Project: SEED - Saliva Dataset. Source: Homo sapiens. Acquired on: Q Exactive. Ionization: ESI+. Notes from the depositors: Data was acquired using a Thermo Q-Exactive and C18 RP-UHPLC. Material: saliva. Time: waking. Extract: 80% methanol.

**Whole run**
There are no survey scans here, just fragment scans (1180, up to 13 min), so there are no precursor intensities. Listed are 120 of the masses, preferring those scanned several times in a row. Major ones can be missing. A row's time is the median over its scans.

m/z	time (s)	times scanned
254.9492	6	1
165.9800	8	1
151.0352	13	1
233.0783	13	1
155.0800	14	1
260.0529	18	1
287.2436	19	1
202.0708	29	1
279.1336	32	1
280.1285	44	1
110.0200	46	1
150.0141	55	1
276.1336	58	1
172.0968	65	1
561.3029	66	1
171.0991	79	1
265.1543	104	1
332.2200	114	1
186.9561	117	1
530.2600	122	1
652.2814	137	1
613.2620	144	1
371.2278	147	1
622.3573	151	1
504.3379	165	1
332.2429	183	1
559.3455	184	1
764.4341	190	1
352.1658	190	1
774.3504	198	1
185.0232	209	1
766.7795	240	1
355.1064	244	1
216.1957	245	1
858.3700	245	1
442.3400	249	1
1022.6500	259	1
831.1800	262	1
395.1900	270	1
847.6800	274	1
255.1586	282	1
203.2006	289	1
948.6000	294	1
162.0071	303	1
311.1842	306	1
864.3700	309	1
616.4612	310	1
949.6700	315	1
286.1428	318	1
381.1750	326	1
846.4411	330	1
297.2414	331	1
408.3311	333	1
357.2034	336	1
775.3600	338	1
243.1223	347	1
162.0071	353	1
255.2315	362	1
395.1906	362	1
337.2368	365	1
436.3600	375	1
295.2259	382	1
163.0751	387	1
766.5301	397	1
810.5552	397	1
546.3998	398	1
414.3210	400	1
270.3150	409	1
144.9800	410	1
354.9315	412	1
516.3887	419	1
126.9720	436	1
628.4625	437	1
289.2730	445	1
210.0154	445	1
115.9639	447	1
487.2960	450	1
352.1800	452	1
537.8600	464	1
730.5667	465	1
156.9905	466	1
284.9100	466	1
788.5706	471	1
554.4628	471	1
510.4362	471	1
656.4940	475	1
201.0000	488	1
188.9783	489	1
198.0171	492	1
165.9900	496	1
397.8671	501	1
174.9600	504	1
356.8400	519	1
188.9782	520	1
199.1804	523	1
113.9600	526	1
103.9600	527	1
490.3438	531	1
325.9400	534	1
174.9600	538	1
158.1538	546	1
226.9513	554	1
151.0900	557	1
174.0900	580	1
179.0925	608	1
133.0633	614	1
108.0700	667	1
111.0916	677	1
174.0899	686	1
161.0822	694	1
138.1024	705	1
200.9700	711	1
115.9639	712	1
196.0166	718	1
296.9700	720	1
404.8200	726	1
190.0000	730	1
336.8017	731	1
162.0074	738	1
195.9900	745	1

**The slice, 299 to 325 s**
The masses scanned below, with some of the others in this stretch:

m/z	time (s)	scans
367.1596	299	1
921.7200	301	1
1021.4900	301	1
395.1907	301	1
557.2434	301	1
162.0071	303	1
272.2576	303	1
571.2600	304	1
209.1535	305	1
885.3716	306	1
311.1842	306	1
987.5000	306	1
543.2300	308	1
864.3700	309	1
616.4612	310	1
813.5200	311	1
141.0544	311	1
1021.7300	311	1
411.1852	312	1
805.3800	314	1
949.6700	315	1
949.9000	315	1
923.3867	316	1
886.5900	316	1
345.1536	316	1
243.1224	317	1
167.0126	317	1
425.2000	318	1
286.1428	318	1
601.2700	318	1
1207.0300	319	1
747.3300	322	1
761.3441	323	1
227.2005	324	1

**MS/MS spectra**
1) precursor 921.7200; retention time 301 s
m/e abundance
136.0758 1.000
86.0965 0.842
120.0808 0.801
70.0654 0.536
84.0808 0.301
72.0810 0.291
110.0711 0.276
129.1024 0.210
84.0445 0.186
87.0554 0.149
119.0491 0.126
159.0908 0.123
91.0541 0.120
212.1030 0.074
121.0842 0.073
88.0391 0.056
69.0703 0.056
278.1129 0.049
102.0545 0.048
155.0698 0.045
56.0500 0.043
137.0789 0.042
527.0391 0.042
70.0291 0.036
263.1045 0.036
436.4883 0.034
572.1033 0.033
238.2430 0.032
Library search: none. No formula scored well. Low-mass fragments fit 136.0758 C8H10NO+, 120.0808 C8H10N+, 86.0965 C5H12N+, 84.0808 C5H10N+, 70.0654 C4H8N+.

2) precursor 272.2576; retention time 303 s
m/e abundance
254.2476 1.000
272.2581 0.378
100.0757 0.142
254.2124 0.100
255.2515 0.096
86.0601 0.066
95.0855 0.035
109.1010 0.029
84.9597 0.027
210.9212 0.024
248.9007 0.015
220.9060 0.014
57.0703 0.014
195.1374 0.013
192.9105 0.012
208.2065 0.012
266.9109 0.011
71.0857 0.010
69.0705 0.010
C16H34NO2+; most likely C16H33NO2 as [M+H]+. No structure assigned. (p = 0.80).
Ranked candidates for C16H33NO2 [M+H]+: 11% CCCCCCCCCCCCN1CCOC(O)C1 (in silico); 89% none of these

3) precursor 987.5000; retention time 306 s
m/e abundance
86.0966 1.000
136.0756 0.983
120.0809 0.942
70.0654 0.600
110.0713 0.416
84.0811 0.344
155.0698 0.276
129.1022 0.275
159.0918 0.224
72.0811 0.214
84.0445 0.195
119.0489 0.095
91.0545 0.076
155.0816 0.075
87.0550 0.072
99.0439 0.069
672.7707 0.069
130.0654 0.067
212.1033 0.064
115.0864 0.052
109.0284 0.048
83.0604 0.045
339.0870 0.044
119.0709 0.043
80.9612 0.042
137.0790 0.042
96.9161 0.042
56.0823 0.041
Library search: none. No formula scored well. Low-mass fragments fit 136.0756 C8H10NO+, 120.0809 C8H10N+, 110.0713 C5H8N3+, 86.0966 C5H12N+, 70.0654 C4H8N+.

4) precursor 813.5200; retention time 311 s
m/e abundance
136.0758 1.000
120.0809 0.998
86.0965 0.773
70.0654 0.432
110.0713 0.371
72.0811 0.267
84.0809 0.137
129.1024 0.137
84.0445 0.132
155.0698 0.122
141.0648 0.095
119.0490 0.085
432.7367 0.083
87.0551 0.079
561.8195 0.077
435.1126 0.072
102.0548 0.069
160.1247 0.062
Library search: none. No formula scored well. Low-mass fragments fit 136.0758 C8H10NO+, 120.0809 C8H10N+, 110.0713 C5H8N3+, 86.0965 C5H12N+, 70.0654 C4H8N+.

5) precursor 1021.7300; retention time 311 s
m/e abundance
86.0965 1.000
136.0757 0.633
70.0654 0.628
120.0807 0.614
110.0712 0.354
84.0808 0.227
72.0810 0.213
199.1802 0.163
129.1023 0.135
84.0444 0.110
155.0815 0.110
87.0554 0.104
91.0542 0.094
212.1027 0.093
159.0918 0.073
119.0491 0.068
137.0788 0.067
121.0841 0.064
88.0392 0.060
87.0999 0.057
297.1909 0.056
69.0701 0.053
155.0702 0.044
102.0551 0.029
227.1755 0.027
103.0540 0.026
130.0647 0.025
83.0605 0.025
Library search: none. No formula scored well. Low-mass fragments fit 136.0757 C8H10NO+, 120.0807 C8H10N+, 110.0712 C5H8N3+, 86.0965 C5H12N+, 70.0654 C4H8N+.

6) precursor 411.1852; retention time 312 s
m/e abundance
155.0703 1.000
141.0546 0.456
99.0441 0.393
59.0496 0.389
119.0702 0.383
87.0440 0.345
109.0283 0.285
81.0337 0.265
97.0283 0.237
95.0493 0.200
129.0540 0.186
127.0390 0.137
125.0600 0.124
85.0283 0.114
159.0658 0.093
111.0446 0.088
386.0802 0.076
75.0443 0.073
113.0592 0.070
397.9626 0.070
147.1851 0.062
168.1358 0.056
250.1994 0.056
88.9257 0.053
Best ion formula, uncertain: C17H31O11+. (p = 0.79)

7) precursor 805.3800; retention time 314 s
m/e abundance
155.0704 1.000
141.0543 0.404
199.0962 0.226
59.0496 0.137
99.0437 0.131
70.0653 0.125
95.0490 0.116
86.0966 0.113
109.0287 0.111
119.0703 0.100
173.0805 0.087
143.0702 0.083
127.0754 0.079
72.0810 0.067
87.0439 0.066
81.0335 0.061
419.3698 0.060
Best ion formula, uncertain: C33H61N2O20+. This ion alone may not settle the call. (p = 0.53)

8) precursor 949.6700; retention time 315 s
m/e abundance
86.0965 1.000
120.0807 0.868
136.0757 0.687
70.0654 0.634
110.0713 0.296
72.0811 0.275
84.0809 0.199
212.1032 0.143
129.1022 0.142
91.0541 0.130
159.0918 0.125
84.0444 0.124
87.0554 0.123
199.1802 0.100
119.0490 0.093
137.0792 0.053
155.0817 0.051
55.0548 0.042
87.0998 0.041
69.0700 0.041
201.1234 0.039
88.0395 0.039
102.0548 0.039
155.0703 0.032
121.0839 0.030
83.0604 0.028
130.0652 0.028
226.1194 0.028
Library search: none. No formula scored well. Low-mass fragments fit 136.0757 C8H10NO+, 120.0807 C8H10N+, 110.0713 C5H8N3+, 86.0965 C5H12N+, 70.0654 C4H8N+.

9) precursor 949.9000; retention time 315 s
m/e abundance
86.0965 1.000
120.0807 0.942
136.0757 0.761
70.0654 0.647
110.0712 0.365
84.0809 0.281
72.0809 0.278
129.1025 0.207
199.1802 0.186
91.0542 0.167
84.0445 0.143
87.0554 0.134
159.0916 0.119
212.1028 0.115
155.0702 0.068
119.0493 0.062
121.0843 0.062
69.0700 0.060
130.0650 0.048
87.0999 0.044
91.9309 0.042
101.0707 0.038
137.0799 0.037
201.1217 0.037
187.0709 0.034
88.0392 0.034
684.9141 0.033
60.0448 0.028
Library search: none. No formula scored well. Low-mass fragments fit 136.0757 C8H10NO+, 120.0807 C8H10N+, 110.0712 C5H8N3+, 86.0965 C5H12N+, 70.0654 C4H8N+.

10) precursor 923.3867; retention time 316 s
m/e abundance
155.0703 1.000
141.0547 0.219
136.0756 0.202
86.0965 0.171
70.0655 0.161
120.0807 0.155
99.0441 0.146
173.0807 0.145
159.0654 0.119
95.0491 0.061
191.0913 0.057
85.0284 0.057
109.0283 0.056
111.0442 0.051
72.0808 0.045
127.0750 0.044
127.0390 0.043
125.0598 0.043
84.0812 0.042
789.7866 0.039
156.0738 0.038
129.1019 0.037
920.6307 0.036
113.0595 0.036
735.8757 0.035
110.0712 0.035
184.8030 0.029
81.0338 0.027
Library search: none. No formula scored well. Low-mass fragments fit 155.0703 C8H11O3+, 141.0547 C7H9O3+, 136.0756 C8H10NO+, 86.0965 C5H12N+, 70.0655 C4H8N+.

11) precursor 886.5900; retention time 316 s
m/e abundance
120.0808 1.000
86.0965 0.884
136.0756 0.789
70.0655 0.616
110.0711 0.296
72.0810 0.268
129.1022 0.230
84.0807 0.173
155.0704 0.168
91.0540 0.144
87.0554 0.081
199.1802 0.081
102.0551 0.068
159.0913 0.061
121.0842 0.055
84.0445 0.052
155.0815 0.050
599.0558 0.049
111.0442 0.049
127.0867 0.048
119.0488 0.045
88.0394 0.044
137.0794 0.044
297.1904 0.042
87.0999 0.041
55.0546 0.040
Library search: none. No formula scored well. Low-mass fragments fit 136.0756 C8H10NO+, 120.0808 C8H10N+, 110.0711 C5H8N3+, 86.0965 C5H12N+, 70.0655 C4H8N+.

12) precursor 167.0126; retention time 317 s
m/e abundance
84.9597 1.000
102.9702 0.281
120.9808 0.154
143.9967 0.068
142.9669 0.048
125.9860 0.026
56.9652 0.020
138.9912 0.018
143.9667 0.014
Likely inorganic or metal-containing ion. (p = 0.80)

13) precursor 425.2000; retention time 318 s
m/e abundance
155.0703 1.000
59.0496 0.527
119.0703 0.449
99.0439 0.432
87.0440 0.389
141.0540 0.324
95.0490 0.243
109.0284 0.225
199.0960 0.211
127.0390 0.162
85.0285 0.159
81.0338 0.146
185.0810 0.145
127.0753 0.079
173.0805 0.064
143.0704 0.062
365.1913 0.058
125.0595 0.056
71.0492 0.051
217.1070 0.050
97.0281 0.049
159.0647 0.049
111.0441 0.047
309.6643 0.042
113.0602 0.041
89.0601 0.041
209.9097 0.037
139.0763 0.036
Best ion formula, uncertain: C18H33O11+. (p = 0.71)

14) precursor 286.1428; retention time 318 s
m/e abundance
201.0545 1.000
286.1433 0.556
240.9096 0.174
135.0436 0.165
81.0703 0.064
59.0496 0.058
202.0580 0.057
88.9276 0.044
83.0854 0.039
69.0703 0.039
Composition C17H20NO3+; not identified further. (p = 1.00) Likely class: Benzodioxoles.

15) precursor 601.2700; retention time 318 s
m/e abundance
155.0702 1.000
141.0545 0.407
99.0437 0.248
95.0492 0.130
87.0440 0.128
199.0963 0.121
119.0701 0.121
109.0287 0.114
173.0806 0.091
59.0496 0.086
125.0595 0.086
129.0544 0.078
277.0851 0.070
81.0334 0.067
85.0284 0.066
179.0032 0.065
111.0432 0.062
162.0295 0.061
Best ion formula, uncertain: C25H45O16+. (p = 0.64)

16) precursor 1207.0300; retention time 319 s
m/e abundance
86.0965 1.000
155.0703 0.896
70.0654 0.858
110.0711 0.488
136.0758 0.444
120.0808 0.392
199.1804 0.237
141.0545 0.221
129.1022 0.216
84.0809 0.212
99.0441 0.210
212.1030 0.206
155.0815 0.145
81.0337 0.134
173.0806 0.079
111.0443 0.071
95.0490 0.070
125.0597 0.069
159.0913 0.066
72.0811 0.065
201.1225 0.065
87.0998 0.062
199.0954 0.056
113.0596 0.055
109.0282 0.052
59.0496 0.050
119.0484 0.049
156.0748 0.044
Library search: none. No formula scored well. Low-mass fragments fit 155.0703 C8H11O3+, 136.0758 C8H10NO+, 110.0711 C5H8N3+, 86.0965 C5H12N+, 70.0654 C4H8N+.

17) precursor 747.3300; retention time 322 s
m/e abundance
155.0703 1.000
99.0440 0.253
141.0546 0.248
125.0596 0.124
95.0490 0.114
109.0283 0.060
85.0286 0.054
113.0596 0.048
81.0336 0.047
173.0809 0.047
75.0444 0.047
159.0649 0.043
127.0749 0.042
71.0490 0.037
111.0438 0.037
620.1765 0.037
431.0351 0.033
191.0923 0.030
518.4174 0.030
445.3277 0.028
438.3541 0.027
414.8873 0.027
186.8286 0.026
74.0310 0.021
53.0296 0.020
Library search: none. Tentative formulas, best first: C49H47O7+ 0.26. Low-mass fragments fit 155.0703 C8H11O3+, 141.0546 C7H9O3+, 109.0283 C6H5O2+, 99.0440 C5H7O2+, 85.0286 C4H5O2+.

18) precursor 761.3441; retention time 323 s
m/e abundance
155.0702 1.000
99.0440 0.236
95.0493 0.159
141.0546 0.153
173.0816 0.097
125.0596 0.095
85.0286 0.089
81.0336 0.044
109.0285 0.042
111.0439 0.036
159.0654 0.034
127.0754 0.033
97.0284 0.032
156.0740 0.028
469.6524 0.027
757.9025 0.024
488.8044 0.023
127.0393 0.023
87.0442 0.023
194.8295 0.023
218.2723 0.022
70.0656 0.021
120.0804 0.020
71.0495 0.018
Best ion formula, uncertain: C32H57O20+. This ion alone may not settle the call. (p = 0.60)

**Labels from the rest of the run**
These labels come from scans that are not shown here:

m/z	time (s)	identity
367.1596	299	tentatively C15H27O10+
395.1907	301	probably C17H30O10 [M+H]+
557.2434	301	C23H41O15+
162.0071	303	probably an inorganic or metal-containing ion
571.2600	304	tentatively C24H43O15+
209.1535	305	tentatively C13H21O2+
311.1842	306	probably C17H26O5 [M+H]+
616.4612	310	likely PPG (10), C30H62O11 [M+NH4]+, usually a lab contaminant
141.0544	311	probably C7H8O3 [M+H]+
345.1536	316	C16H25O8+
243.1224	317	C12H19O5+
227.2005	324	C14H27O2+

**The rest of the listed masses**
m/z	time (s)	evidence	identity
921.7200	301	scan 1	no label
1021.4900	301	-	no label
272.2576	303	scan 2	probably C16H33NO2 [M+H]+
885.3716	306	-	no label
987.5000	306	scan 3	no label
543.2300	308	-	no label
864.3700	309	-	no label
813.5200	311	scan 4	no label
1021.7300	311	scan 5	no label
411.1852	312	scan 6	tentatively C17H31O11+
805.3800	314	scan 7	tentatively C33H61N2O20+
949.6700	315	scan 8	no label
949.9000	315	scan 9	no label
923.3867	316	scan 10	no label
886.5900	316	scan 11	no label
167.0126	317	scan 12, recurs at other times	probably an inorganic or metal-containing ion (perhaps background, or a peak's tail)
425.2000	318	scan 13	tentatively C18H33O11+
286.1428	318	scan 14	C17H20NO3+
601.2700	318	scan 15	tentatively C25H45O16+
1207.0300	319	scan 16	no label
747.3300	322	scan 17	no label
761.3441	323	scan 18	tentatively C32H57O20+